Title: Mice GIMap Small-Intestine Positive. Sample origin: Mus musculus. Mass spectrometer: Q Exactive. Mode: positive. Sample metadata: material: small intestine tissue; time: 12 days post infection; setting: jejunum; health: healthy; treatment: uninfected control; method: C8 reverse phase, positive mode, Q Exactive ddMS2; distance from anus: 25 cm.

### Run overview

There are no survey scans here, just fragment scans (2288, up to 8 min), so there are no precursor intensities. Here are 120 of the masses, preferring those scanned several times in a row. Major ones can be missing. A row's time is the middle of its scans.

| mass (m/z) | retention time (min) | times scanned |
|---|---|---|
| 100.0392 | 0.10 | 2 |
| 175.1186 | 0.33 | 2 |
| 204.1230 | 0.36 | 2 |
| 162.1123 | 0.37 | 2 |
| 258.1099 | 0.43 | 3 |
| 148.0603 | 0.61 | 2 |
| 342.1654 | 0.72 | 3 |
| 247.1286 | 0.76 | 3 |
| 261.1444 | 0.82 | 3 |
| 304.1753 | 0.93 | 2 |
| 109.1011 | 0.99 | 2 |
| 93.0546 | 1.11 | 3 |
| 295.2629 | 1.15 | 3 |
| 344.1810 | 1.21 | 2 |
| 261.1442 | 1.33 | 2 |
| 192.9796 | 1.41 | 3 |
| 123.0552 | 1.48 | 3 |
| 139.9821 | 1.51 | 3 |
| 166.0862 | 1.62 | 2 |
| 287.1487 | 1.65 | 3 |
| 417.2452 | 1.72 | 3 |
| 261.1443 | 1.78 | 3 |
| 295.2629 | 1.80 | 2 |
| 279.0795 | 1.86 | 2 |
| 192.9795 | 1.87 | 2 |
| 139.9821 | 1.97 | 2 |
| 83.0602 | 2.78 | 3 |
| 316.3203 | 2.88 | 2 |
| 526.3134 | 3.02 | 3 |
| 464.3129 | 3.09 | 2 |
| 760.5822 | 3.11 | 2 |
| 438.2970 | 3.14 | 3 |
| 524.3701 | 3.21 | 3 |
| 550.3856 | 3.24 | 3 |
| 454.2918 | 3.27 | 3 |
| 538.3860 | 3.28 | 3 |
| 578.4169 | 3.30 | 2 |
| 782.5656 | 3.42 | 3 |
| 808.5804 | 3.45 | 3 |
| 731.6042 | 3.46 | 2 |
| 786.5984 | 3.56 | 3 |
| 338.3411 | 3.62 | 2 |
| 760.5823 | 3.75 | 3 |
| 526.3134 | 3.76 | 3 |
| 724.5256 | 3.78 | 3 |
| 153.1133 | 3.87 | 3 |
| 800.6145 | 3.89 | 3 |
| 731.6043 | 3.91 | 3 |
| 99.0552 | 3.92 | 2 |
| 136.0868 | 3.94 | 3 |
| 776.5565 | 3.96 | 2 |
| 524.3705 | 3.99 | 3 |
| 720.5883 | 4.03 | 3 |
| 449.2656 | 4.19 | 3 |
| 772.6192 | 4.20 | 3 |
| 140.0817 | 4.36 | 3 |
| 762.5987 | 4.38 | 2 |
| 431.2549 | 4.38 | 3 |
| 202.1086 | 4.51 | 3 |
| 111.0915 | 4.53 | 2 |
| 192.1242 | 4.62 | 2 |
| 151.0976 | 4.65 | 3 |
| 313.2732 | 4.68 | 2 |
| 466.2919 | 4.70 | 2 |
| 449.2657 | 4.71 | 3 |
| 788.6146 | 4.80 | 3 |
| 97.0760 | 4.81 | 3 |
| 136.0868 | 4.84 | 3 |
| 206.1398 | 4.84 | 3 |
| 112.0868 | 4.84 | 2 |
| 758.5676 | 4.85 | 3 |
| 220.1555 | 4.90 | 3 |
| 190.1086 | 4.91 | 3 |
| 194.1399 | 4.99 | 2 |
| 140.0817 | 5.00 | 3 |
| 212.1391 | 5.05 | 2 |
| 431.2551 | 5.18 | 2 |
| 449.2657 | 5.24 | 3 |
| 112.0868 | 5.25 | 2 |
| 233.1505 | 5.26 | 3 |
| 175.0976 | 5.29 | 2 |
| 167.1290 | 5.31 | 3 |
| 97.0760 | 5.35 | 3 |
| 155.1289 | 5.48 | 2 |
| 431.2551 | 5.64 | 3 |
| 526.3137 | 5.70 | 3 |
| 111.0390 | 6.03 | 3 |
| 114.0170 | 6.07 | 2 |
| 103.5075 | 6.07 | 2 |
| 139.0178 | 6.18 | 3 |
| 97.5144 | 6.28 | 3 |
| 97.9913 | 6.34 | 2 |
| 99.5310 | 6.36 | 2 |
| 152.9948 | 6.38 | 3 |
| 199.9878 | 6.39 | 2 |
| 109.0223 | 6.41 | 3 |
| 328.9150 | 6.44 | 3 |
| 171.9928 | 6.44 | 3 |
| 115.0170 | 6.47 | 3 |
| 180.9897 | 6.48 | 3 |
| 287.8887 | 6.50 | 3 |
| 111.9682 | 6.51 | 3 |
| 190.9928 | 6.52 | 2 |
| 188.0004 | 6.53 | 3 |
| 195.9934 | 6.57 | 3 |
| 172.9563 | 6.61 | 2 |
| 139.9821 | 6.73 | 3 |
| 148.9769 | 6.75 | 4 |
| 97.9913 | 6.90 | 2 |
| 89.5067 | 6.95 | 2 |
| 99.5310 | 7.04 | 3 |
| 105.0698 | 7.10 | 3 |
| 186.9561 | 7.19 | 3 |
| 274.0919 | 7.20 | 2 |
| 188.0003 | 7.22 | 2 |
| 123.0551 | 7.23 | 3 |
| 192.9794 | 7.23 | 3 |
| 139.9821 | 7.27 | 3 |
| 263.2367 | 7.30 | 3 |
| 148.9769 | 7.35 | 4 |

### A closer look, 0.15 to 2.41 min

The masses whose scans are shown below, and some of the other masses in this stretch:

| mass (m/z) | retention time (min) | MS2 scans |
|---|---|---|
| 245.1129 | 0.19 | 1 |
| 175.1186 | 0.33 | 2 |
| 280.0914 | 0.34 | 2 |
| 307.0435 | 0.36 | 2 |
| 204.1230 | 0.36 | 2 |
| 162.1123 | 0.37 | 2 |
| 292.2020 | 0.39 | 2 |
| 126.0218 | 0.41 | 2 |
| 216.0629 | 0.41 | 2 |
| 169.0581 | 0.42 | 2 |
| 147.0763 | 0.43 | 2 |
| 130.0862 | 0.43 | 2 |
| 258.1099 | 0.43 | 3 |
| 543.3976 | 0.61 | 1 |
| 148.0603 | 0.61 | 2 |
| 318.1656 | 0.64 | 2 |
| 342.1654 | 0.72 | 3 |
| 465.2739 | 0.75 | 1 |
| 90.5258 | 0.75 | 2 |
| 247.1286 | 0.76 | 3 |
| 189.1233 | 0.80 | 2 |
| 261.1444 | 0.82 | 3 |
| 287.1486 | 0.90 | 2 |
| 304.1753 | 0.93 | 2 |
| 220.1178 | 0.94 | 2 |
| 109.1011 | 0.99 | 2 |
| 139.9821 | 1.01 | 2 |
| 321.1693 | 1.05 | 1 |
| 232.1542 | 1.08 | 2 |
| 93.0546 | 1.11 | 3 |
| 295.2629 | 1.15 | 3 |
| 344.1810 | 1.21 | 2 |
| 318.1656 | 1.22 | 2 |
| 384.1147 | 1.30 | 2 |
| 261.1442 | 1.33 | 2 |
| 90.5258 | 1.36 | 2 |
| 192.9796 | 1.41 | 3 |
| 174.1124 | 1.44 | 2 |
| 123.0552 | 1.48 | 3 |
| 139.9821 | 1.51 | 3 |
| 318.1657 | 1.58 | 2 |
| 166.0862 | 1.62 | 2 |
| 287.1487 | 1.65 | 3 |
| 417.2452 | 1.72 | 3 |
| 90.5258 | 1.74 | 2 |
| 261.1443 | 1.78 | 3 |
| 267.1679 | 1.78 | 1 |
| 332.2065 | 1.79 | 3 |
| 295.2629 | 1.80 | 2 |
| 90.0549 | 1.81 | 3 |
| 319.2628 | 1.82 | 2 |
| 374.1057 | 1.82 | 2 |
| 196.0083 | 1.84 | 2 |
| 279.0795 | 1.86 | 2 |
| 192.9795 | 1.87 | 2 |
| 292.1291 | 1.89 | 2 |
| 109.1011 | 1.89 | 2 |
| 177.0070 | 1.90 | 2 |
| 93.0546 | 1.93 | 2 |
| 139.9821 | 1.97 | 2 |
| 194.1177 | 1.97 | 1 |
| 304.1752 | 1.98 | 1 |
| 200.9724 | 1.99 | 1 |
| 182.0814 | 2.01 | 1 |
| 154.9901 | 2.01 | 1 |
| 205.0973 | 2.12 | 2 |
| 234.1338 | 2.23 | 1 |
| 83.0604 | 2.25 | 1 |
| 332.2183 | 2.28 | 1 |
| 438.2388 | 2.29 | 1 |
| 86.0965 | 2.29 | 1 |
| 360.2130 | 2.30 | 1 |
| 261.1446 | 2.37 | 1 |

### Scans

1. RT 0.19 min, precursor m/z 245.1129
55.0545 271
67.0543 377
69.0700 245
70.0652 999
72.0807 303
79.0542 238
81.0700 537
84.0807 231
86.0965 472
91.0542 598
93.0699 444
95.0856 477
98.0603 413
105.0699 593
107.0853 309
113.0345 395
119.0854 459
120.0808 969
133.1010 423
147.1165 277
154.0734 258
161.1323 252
Tentatively palythine, COC1C(=N)CC(O)(CO)CC1=NCC(=O)O (C10H16N2O5, [M+H]+). This spectrum alone may not be enough to confirm it.
Structure candidates for C10H16N2O5 [M+H]+, most likely first:
  palythine, COC1C(=N)CC(O)(CO)CC1=NCC(=O)O: 51%
  not listed: 49%
Peaks:
  m/z 55.0545 C4H7+ (loss of C6H10N2O5)
  m/z 67.0543 C5H7+ (loss of C5H10N2O5)
  m/z 69.0700 C5H9+ (loss of C5H8N2O5)
  m/z 70.0652 C4H8N+ (loss of C6H9NO5)
  m/z 72.0807 C4H10N+ (loss of C6H7NO5)
  m/z 79.0542 C6H7+ (loss of C4H10N2O5)
  m/z 81.0700 C6H9+ (loss of C4H8N2O5)
  m/z 84.0807 C5H10N+ (loss of C5H7NO5)
  m/z 86.0965 C5H12N+ (loss of C5H5NO5)
  m/z 91.0542 C7H7+ (loss of C3H10N2O5)
  m/z 93.0699 C7H9+ (loss of C3H8N2O5)
  m/z 95.0856 C7H11+ (loss of C3H6N2O5)
  m/z 98.0603 C5H8NO+ (loss of C5H9NO4)
  m/z 105.0699 C8H9+ (loss of C2H8N2O5)
  m/z 107.0853 C8H11+ (loss of C2H6N2O5)
  m/z 113.0345 C4H5N2O2+ (loss of C6H12O3)
  m/z 119.0854 C9H11+ (loss of CH6N2O5)
  m/z 120.0808 C8H10N+ (loss of C2H7NO5)
  m/z 154.0734 C7H10N2O2+•

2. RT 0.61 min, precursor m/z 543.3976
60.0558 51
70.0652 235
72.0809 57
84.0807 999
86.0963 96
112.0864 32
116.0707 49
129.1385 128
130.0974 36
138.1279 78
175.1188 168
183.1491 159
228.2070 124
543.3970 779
Composition C25H51N8O5+; not identified further.
Peaks:
  m/z 70.0652 C4H8N+
  m/z 72.0809 C4H10N+
  m/z 84.0807 C5H10N+
  m/z 86.0963 C5H12N+
  m/z 116.0707 C5H10NO2+
  m/z 129.1385 C7H17N2+
  m/z 138.1279 C9H16N+
  m/z 175.1188 C6H15N4O2+
  m/z 183.1491 C10H19N2O+
  m/z 228.2070 C12H26N3O+
  m/z 543.3970 C25H51N8O5+ (precursor)

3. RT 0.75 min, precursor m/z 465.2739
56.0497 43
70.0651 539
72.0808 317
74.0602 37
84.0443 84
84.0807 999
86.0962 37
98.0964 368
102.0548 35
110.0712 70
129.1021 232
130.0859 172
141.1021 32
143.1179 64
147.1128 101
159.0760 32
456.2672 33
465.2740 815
Formula candidates: C28H37N2O4+ 0.65. Top candidate: [M+H]+ of C28H36N2O4. Assuming C28H37N2O4+: assigned ions: 147.1128 C6H15N2O2+, 143.1179 C7H15N2O+, 130.0859 C6H12NO2+, 129.1021 C6H13N2O+, 98.0964 C6H12N+, 84.0807 C5H10N+, 84.0443 C4H6NO+, 72.0808 C4H10N+, 70.0651 C4H8N+, 56.0497 C3H6N+. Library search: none.

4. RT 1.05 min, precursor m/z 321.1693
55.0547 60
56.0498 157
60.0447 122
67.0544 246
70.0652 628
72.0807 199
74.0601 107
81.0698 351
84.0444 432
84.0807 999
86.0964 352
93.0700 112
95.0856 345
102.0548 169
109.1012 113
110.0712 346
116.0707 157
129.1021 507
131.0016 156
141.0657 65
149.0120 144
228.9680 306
By mass alone: 141.0657 C6H9N2O2+, 129.1021 C6H13N2O+, 116.0707 C5H10NO2+, 110.0712 C5H8N3+, 109.1012 C8H13+, 102.0548 C4H8NO2+, 95.0856 C7H11+, 93.0700 C7H9+, 86.0964 C5H12N+, 84.0807 C5H10N+, 84.0444 C4H6NO+, 81.0698 C6H9+, 74.0601 C3H8NO+, 72.0807 C4H10N+, 70.0652 C4H8N+, 67.0544 C5H7+, 60.0447 C2H6NO+, 56.0498 C3H6N+, 55.0547 C4H7+. Often a marker: 110.0712 (histidine immonium), 86.0964 (leucine or isoleucine immonium), 84.0807 (lysine or pipecolate immonium); isomers are possible. No confident formula. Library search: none.

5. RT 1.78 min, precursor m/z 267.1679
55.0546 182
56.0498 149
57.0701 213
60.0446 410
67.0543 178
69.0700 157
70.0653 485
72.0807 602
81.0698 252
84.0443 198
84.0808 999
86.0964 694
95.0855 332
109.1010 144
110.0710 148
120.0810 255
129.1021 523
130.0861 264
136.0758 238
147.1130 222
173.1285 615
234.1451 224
By mass alone: 173.1285 C8H17N2O2+, 147.1130 C6H15N2O2+, 130.0861 C6H12NO2+, 129.1021 C6H13N2O+, 109.1010 C8H13+, 95.0855 C7H11+, 86.0964 C5H12N+, 84.0808 C5H10N+, 84.0443 C4H6NO+, 81.0698 C6H9+, 72.0807 C4H10N+, 70.0653 C4H8N+, 69.0700 C5H9+, 67.0543 C5H7+, 60.0446 C2H6NO+, 57.0701 C4H9+, 56.0498 C3H6N+, 55.0546 C4H7+. Often a marker: 86.0964 (leucine or isoleucine immonium), 84.0808 (lysine or pipecolate immonium), 84.0443 (glutamate or glutamine fragment); isomers are possible. No confident formula. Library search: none.

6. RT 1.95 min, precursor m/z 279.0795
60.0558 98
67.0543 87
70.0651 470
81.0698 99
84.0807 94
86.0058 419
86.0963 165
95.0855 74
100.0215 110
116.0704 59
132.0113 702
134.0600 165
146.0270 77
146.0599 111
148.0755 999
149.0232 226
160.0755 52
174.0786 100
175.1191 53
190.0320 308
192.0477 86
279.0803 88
Likely O=C(O)C1CSC(Cc2c[nH]c3ccc(O)cc23)N1 (C13H14N2O3S, [M+H]+). Likely class: Carboxylic acids and derivatives.
Structure candidates for C13H14N2O3S [M+H]+, most likely first:
  O=C(O)C1CSC(Cc2c[nH]c3ccc(O)cc23)N1: 71%
  not listed: 29%
Peaks:
  m/z 67.0543 C5H7+
  m/z 70.0651 C4H8N+
  m/z 81.0698 C6H9+ (loss of C7H6N2O3S)
  m/z 84.0807 C5H10N+ (loss of C8H5NO3S)
  m/z 86.0058 C3H4NS+ (loss of C10H11NO3)
  m/z 95.0855 C7H11+ (loss of C6H4N2O3S)
  m/z 100.0215 C4H6NS+ (loss of C9H9NO3)
  m/z 116.0704 C5H10NO2+ (loss of C8H5NOS)
  m/z 132.0113 C4H6NO2S+ from *C1NC(C(=O)O)CS1
  m/z 134.0600 C8H8NO+ from *c1c[nH]c2ccc(O)cc12
  m/z 146.0270 C5H8NO2S+ from *CC1NC(C(=O)O)CS1
  m/z 146.0599 C9H8NO+ from *Cc1c[nH]c2ccc(O)cc12
  m/z 148.0755 C9H10NO+ from *Cc1c[nH]c2ccc(O)cc12
  m/z 149.0232 C8H5O3+ (loss of C5H10N2S)
  m/z 160.0755 C10H10NO+ (loss of C3H5NO2S)
  m/z 174.0786 C10H10N2O+•
  m/z 190.0320 C10H8NOS+ (loss of C3H7NO2)
  m/z 192.0477 C10H10NOS+ (loss of C3H5NO2)
  m/z 279.0803 C13H15N2O3S+ (precursor)

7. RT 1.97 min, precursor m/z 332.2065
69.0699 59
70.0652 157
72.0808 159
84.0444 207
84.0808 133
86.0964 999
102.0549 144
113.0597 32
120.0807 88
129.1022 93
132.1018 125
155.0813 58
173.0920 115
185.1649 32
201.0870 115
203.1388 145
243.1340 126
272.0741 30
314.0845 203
Tentative composition C16H30NO6+. A better scan would help confirm this.
Peaks:
  m/z 69.0699 C5H9+
  m/z 70.0652 C4H8N+
  m/z 72.0808 C4H10N+
  m/z 84.0444 C4H6NO+
  m/z 84.0808 C5H10N+
  m/z 86.0964 C5H12N+
  m/z 102.0549 C4H8NO2+
  m/z 120.0807 C8H10N+
  m/z 132.1018 C6H14NO2+

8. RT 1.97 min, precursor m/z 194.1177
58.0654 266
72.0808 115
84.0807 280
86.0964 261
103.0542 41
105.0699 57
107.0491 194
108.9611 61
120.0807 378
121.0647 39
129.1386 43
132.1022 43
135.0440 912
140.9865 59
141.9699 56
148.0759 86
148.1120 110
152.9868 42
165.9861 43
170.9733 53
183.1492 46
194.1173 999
Ion C11H16NO2+, likely [M+H]+ of C11H15NO2; structure open.
Peaks:
  m/z 58.0654 C3H8N+ (loss of C8H8O2)
  m/z 72.0808 C4H10N+ (loss of C7H6O2)
  m/z 84.0807 C5H10N+ (loss of C6H6O2)
  m/z 86.0964 C5H12N+ (loss of C6H4O2)
  m/z 103.0542 C8H7+ (loss of C3H9NO2)
  m/z 105.0699 C8H9+ (loss of C3H7NO2)
  m/z 107.0491 C7H7O+ (loss of C4H9NO)
  m/z 120.0807 C8H10N+ (loss of C3H6O2)
  m/z 121.0647 C8H9O+ (loss of C3H7NO)
  m/z 135.0440 C8H7O2+ (loss of C3H9N)
  m/z 148.0759 C9H10NO+ (loss of C2H6O)
  m/z 148.1120 C10H14N+ (loss of CH2O2)
  m/z 194.1173 C11H16NO2+ (precursor)

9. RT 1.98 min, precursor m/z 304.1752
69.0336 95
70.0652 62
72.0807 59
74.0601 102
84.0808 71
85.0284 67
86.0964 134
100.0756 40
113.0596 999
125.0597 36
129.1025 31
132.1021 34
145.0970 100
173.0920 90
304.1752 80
Tentatively C=C(C)C(=O)OCCOCCOCCOC(=O)C(=C)C (C14H22O6, [M+NH4]+).
Structure candidates for C14H22O6 [M+NH4]+, most likely first:
  C=C(C)C(=O)OCCOCCOCCOC(=O)C(=C)C: 70%
  not listed: 30%
Peaks:
  m/z 69.0336 C4H5O+
  m/z 85.0284 C4H5O2+
  m/z 113.0596 C6H9O2+ (loss of C8H17NO4)
  m/z 304.1752 C14H26NO6+ (precursor)

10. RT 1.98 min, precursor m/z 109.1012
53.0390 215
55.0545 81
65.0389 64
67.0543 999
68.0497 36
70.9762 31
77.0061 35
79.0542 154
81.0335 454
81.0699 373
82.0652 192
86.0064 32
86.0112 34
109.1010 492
Composition C8H13+; not identified further.
Peaks:
  m/z 53.0390 C4H5+ (loss of C4H8)
  m/z 55.0545 C4H7+ (loss of C4H6)
  m/z 65.0389 C5H5+ (loss of C3H8)
  m/z 67.0543 C5H7+ (loss of C3H6)
  m/z 79.0542 C6H7+ (loss of C2H6)
  m/z 81.0699 C6H9+ (loss of C2H4)
  m/z 109.1010 C8H13+ (precursor)

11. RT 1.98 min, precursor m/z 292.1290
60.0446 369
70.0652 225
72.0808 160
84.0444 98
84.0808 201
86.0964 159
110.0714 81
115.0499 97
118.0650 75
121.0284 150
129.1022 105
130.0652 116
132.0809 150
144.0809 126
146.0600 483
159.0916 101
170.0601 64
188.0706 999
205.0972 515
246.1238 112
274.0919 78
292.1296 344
Likely NC(CO)C(=O)NC(Cc1c[nH]c2ccccc12)C(=O)O or a close isomer (C14H17N3O4, [M+H]+).
Peaks:
  m/z 60.0446 C2H6NO+
  m/z 70.0652 C4H8N+
  m/z 72.0808 C4H10N+
  m/z 84.0444 C4H6NO+
  m/z 84.0808 C5H10N+
  m/z 86.0964 C5H12N+
  m/z 110.0714 C5H8N3+ (loss of C9H10O4)
  m/z 115.0499 C4H7N2O2+ (loss of C10H11NO2)
  m/z 118.0650 C8H8N+ (loss of C6H10N2O4)
  m/z 121.0284 C7H5O2+ (loss of C7H13N3O2)
  m/z 129.1022 C6H13N2O+ (loss of C8H5NO3)
  m/z 130.0652 C9H8N+ (loss of C5H10N2O4)
  m/z 132.0809 C9H10N+ (loss of C5H8N2O4)
  m/z 144.0809 C10H10N+ (loss of C4H8N2O4)
  m/z 146.0600 C9H8NO+ (loss of C5H10N2O3)
  m/z 159.0916 C10H11N2+ (loss of C4H7NO4)
  m/z 170.0601 C11H8NO+ (loss of C3H10N2O3)
  m/z 188.0706 C11H10NO2+ (loss of C3H8N2O2)
  m/z 205.0972 C11H13N2O2+ (loss of C3H5NO2)
  m/z 246.1238 C13H16N3O2+ (loss of CH2O2)
  m/z 292.1296 C14H18N3O4+ (precursor)

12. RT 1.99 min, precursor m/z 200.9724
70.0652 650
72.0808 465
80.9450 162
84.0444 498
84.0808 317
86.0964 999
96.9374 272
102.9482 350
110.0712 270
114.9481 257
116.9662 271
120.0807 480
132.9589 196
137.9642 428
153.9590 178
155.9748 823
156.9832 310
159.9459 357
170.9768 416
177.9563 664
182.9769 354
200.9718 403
Reads as inorganic or metal-containing ion. A better scan would help confirm this.

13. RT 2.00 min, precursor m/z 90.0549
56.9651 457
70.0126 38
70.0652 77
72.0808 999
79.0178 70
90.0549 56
Composition C3H8NO2+; not identified further. Much of the strong signal is not assigned to this ion.

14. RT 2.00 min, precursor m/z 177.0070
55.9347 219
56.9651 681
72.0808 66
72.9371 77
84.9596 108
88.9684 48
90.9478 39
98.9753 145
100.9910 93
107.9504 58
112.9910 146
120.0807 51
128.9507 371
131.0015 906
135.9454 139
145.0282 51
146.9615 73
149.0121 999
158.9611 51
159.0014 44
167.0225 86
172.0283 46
Reads as inorganic or metal-containing ion.

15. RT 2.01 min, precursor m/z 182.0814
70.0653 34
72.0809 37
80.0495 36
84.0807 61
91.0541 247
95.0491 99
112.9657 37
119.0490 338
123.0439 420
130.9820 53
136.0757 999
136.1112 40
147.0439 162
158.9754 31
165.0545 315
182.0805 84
Composition C9H12NO3+; not identified further. Likely class: Carboxylic acids and derivatives.
Peaks:
  m/z 84.0807 C5H10N+ (loss of C4H2O3)
  m/z 91.0541 C7H7+ (loss of C2H5NO3)
  m/z 95.0491 C6H7O+ (loss of C3H5NO2)
  m/z 119.0490 C8H7O+ (loss of CH5NO2)
  m/z 123.0439 C7H7O2+ (loss of C2H5NO)
  m/z 136.0757 C8H10NO+ (loss of CH2O2)
  m/z 147.0439 C9H7O2+ (loss of H2O + NH3)
  m/z 165.0545 C9H9O3+ (loss of NH3)
  m/z 182.0805 C9H12NO3+ (precursor)

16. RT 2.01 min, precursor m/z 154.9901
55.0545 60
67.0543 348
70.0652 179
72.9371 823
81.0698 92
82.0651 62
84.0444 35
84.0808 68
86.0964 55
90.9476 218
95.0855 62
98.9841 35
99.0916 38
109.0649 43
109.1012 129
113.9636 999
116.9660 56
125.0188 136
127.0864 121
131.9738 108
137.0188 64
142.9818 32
Probably not a sample metabolite as such: iron adduct ion, FeC4H7N2O+.

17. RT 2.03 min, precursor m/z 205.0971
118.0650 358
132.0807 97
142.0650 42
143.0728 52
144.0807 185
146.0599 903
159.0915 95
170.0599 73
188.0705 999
[M+H]+, C11H12N2O2, NC(Cc1c[nH]c2ccccc12)C(=O)O, Tryptophan [level 2]. (Organoheterocyclic compounds / Indoles and derivatives).
Peaks:
  m/z 118.0650 C8H8N+ from *c1c[nH]c2ccccc12
  m/z 132.0807 C9H10N+ from *Cc1c[nH]c2ccccc12
  m/z 142.0650 C10H8N+ (loss of CH5NO2)
  m/z 144.0807 C10H10N+ (loss of CH3NO2)
  m/z 146.0599 C9H8NO+ (loss of C2H5NO)
  m/z 159.0915 C10H11N2+ tryptophan immonium
  m/z 170.0599 C11H8NO+ (loss of H2O + NH3)
  m/z 188.0705 C11H10NO2+ (loss of NH3)

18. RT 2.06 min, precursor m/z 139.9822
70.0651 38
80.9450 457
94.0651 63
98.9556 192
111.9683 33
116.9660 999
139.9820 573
Reads as inorganic or metal-containing ion.

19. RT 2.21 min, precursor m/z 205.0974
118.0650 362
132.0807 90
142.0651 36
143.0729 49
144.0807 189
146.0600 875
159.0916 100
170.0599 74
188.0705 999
Putatively Tryptophan (C11H12N2O2, [M+H]+): NC(Cc1c[nH]c2ccccc12)C(=O)O.
Peaks:
  m/z 118.0650 C8H8N+ from *c1c[nH]c2ccccc12
  m/z 132.0807 C9H10N+ from *Cc1c[nH]c2ccccc12
  m/z 142.0651 C10H8N+ (loss of CH5NO2)
  m/z 144.0807 C10H10N+ (loss of CH3NO2)
  m/z 146.0600 C9H8NO+ (loss of C2H5NO)
  m/z 159.0916 C10H11N2+ tryptophan immonium
  m/z 170.0599 C11H8NO+ (loss of H2O + NH3)
  m/z 188.0705 C11H10NO2+ (loss of NH3)

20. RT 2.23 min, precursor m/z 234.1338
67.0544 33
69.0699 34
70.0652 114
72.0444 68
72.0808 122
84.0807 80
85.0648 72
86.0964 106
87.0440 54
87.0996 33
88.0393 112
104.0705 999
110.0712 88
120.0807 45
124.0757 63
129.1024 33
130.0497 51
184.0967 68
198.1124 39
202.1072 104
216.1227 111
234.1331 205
Tentatively Methyl pantothenate, COC(=O)CCNC(=O)C(O)C(C)(C)CO (C10H19NO5, [M+H]+). Likely class: Carboxylic acids and derivatives.
Structure candidates for C10H19NO5 [M+H]+, most likely first:
  Methyl pantothenate, COC(=O)CCNC(=O)C(O)C(C)(C)CO: 62%
  not listed: 38%
Peaks:
  m/z 70.0652 C4H8N+ (loss of C6H12O5)
  m/z 72.0444 C3H6NO+ (loss of C7H14O4)
  m/z 72.0808 C4H10N+ (loss of C6H10O5)
  m/z 84.0807 C5H10N+ (loss of C5H10O5)
  m/z 85.0648 C5H9O+ (loss of C5H11NO4)
  m/z 86.0964 C5H12N+ (loss of C5H8O5)
  m/z 87.0440 C4H7O2+ (loss of C6H13NO3)
  m/z 88.0393 C3H6NO2+ (loss of C7H14O3)
  m/z 104.0705 C4H10NO2+ (loss of C6H10O3)
  m/z 120.0807 C8H10N+
  m/z 124.0757 C7H10NO+
  m/z 130.0497 C5H8NO3+ (loss of C5H12O2)
  m/z 184.0967 C9H14NO3+
  m/z 202.1072 C9H16NO4+ (loss of CH4O)
  m/z 216.1227 C10H18NO4+ (loss of H2O)
  m/z 234.1331 C10H20NO5+ (precursor)

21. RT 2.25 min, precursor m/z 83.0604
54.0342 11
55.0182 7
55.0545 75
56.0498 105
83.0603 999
Ion C4H7N2+, likely [M+H]+ of C4H6N2; structure open. A better scan would help confirm this.
Structure candidates for C4H6N2 [M+H]+, most likely first:
  Fomepizole, Cc1cn[nH]c1: 29%
  4-methylimidazole, Cc1cnc[nH]1: 4%
  not listed: 67%
Peaks:
  m/z 54.0342 C3H4N+ (loss of CH3N)
  m/z 56.0498 C3H6N+ (loss of HCN)
  m/z 83.0603 C4H7N2+ (precursor)

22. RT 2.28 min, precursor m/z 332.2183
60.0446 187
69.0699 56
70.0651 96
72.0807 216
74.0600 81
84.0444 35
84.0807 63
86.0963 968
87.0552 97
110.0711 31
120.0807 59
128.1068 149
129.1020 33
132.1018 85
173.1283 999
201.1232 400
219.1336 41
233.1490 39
Ion C15H30N3O5+, likely [M+H]+ of C15H29N3O5; structure open.
Structure candidates for C15H29N3O5 [M+H]+, most likely first:
  Thr-Val-Leu, CC(C)CC(NC(=O)C(NC(=O)C(N)C(C)O)C(C)C)C(=O)O: 20%
  Thr-Val-Ile, CCC(C)C(NC(=O)C(NC(=O)C(N)C(C)O)C(C)C)C(=O)O: 14%
  not listed: 66%
Peaks:
  m/z 60.0446 C2H6NO+
  m/z 69.0699 C5H9+
  m/z 70.0651 C4H8N+
  m/z 72.0807 C4H10N+
  m/z 74.0600 C3H8NO+
  m/z 84.0807 C5H10N+
  m/z 86.0963 C5H12N+
  m/z 87.0552 C3H7N2O+
  m/z 120.0807 C8H10N+
  m/z 128.1068 C7H14NO+
  m/z 132.1018 C6H14NO2+
  m/z 173.1283 C8H17N2O2+ (loss of C7H13NO3)
  m/z 201.1232 C9H17N2O3+ (loss of C6H13NO2)
  m/z 219.1336 C9H19N2O4+ (loss of C6H11NO)

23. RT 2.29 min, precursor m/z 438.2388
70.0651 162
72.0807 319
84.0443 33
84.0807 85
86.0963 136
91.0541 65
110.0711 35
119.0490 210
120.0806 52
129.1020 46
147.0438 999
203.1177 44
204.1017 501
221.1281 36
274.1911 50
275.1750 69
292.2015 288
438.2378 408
Tentatively Dicoumaroyl Spermidine, O=C(C=Cc1ccc(O)cc1)NCCCCNCCCNC(=O)C=Cc1ccc(O)cc1 (C25H31N3O4, [M+H]+).
Structure candidates for C25H31N3O4 [M+H]+, most likely first:
  Dicoumaroyl Spermidine, O=C(C=Cc1ccc(O)cc1)NCCCCNCCCNC(=O)C=Cc1ccc(O)cc1: 52%
  O=C1CC(c2ccc(O)cc2)NCCCN(C(=O)C=Cc2ccc(O)cc2)CCCCN1: 9%
  O=C1CC(c2ccc(O)cc2)NCCCCN(C(=O)C=Cc2ccc(O)cc2)CCCN1 (in silico): 3%
  not listed: 36%
Peaks:
  m/z 70.0651 C4H8N+
  m/z 72.0807 C4H10N+
  m/z 84.0807 C5H10N+
  m/z 86.0963 C5H12N+
  m/z 91.0541 C7H7+
  m/z 119.0490 C8H7O+
  m/z 120.0806 C8H10N+
  m/z 129.1020 C6H13N2O+
  m/z 147.0438 C9H7O2+
  m/z 203.1177 C12H15N2O+
  m/z 204.1017 C12H14NO2+
  m/z 274.1911 C16H24N3O+ (loss of C9H8O3)
  m/z 275.1750 C16H23N2O2+ (loss of C9H9NO2)
  m/z 292.2015 C16H26N3O2+ (loss of C9H6O2)
  m/z 438.2378 C25H32N3O4+ (precursor)

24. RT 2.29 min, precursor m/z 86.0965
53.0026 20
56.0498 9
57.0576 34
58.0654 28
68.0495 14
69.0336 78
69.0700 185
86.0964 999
Composition C5H12N+; not identified further. May be an in-source fragment.
Peaks:
  m/z 56.0498 C3H6N+ (loss of C2H6)
  m/z 58.0654 C3H8N+ (loss of C2H4)
  m/z 69.0700 C5H9+ (loss of NH3)
  m/z 86.0964 C5H12N+ (precursor)

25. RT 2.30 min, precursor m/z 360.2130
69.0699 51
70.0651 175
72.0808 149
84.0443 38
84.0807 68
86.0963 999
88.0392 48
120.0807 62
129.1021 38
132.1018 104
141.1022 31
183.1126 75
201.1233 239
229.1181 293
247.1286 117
Ion C16H30N3O6+, likely [M+H]+ of C16H29N3O6; structure open.
Structure candidates for C16H29N3O6 [M+H]+, most likely first:
  Ile-Asp-Ile, CCC(C)C(N)C(=O)NC(CC(=O)O)C(=O)NC(C(=O)O)C(C)CC: 13%
  Leu-Asp-Ile, CCC(C)C(NC(=O)C(CC(=O)O)NC(=O)C(N)CC(C)C)C(=O)O: 8%
  Ile-Asp-Leu, CCC(C)C(N)C(=O)NC(CC(=O)O)C(=O)NC(CC(C)C)C(=O)O: 6%
  Leu-Asp-Leu, CC(C)CC(N)C(=O)NC(CC(=O)O)C(=O)NC(CC(C)C)C(=O)O: 6%
  not listed: 67%
Peaks:
  m/z 69.0699 C5H9+
  m/z 70.0651 C4H8N+
  m/z 72.0808 C4H10N+
  m/z 84.0807 C5H10N+
  m/z 86.0963 C5H12N+
  m/z 88.0392 C3H6NO2+
  m/z 120.0807 C8H10N+
  m/z 132.1018 C6H14NO2+
  m/z 183.1126 C9H15N2O2+ (loss of C7H15NO4)
  m/z 201.1233 C9H17N2O3+ (loss of C7H13NO3)
  m/z 229.1181 C10H17N2O4+ (loss of C6H13NO2)
  m/z 247.1286 C10H19N2O5+ (loss of C6H11NO)

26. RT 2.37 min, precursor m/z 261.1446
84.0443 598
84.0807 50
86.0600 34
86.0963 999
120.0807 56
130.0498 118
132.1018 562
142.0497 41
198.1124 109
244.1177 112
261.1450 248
C11H20N2O5, seen as [M+H]+. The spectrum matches gamma-Glutamylleucine, CC(C)CC(NC(=O)CCC(N)C(=O)O)C(=O)O (MSI level 2). A positional isomer or stereoisomer could give the same spectrum. Compound class: Organic acids and derivatives / Carboxylic acids and derivatives.
Peaks:
  m/z 84.0443 C4H6NO+ (loss of C7H15NO4)
  m/z 86.0600 C4H8NO+ (loss of C7H13NO4)
  m/z 86.0963 C5H12N+ (loss of C6H9NO5)
  m/z 130.0498 C5H8NO3+ (loss of C6H13NO2)
  m/z 132.1018 C6H14NO2+ (loss of C5H7NO3)
  m/z 142.0497 C6H8NO3+ (loss of C5H13NO2)
  m/z 198.1124 C10H16NO3+ (loss of CH5NO2)
  m/z 244.1177 C11H18NO5+ (loss of NH3)
  m/z 261.1450 C11H21N2O5+ (precursor)

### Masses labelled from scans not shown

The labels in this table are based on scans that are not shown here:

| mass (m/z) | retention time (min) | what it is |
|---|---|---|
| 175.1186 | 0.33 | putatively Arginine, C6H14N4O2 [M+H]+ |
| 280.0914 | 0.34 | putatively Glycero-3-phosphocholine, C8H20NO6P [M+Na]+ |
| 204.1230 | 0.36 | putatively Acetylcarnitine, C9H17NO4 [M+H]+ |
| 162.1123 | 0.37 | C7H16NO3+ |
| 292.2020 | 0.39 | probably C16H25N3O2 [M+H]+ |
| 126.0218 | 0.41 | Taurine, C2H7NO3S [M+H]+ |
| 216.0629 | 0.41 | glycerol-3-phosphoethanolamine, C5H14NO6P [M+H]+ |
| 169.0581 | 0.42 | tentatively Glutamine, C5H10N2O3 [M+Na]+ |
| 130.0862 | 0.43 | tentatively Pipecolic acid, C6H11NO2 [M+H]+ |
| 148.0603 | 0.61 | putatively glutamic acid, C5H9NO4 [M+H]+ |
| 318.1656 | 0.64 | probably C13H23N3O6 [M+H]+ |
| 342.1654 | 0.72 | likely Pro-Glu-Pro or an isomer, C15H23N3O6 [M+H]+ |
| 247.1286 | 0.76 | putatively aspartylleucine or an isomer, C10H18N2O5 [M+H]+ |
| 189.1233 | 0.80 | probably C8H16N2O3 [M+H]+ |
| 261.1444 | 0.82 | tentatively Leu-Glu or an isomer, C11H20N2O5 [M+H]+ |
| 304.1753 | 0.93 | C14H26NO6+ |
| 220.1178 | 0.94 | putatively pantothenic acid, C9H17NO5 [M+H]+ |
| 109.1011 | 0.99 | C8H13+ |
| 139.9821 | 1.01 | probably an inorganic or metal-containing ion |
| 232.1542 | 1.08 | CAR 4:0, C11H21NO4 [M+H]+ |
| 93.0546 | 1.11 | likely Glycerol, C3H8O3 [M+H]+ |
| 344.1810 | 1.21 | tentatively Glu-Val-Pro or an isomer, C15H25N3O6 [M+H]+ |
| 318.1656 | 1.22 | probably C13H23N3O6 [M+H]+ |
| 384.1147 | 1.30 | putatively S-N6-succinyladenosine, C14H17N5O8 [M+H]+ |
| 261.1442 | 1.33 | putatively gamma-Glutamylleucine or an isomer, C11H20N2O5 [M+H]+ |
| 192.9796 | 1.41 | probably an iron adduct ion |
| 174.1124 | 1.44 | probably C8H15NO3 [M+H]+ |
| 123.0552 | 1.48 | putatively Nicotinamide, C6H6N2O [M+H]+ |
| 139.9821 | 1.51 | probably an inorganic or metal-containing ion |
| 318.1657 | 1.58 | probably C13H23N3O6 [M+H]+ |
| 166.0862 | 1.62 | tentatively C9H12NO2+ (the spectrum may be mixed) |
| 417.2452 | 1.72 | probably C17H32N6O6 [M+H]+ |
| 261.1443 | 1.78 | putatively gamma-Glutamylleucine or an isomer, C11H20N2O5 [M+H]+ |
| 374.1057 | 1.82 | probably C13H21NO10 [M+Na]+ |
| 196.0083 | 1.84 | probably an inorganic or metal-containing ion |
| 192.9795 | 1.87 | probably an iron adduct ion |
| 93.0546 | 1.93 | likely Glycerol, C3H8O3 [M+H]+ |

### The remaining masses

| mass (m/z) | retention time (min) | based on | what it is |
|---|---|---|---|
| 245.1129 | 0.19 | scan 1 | tentatively palythine, C10H16N2O5 [M+H]+ |
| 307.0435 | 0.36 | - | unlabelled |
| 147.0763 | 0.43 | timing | probably [M+H]+ of the molecule that gives 169.0581 (tentatively Glutamine) |
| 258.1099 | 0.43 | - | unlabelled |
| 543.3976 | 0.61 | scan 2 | C25H51N8O5+ |
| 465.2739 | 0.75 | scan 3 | unlabelled |
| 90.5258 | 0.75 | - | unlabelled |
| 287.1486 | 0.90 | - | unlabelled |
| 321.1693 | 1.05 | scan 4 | unlabelled |
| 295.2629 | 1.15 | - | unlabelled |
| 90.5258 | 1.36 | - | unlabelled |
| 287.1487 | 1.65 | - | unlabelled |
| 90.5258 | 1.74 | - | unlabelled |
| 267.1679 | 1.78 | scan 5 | unlabelled |
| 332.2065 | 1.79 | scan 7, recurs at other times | tentatively C16H30NO6+ (perhaps background, or a peak's tail) |
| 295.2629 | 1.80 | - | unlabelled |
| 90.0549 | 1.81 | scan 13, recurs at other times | probably C3H8NO2+ (the spectrum may be mixed) (perhaps background, or a peak's tail) |
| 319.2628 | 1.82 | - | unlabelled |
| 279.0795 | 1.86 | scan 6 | likely O=C(O)C1CSC(Cc2c[nH]c3ccc(O)cc23)N1, C13H14N2O3S [M+H]+ |
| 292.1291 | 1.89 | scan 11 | likely NC(CO)C(=O)NC(Cc1c[nH]c2ccccc12)C(=O)O or an isomer, C14H17N3O4 [M+H]+ |
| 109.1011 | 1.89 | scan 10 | C8H13+ |
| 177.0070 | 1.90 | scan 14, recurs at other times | probably an inorganic or metal-containing ion (perhaps background, or a peak's tail) |
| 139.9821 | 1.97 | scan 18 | probably an inorganic or metal-containing ion |
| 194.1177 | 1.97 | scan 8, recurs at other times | probably C11H15NO2 [M+H]+ (perhaps background, or a peak's tail) |
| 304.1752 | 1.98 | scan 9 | tentatively C=C(C)C(=O)OCCOCCOCCOC(=O)C(=C)C, C14H22O6 [M+NH4]+, usually a lab contaminant |
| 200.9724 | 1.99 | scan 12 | probably an inorganic or metal-containing ion |
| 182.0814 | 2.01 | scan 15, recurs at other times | C9H12NO3+ (perhaps background, or a peak's tail) |
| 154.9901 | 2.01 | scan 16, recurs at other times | probably an iron adduct ion (perhaps background, or a peak's tail) |
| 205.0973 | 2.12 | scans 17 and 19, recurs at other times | putatively Tryptophan, C11H12N2O2 [M+H]+ (perhaps background, or a peak's tail) |
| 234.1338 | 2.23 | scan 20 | tentatively Methyl pantothenate, C10H19NO5 [M+H]+ |
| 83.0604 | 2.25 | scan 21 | probably C4H6N2 [M+H]+ |
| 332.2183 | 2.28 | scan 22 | probably C15H29N3O5 [M+H]+ |
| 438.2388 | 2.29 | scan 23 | tentatively Dicoumaroyl Spermidine, C25H31N3O4 [M+H]+ |
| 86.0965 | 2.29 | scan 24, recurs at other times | C5H12N+ (perhaps background, or a peak's tail) |
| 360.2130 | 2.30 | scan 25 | probably C16H29N3O6 [M+H]+ |
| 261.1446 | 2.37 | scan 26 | putatively gamma-Glutamylleucine or an isomer, C11H20N2O5 [M+H]+ |

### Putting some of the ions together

- At 0.42 min, 2 masses probably come from one molecule, tentatively Glutamine (C5H10N2O3): 169.0581 [M+Na]+ and 147.0763 [M+H]+.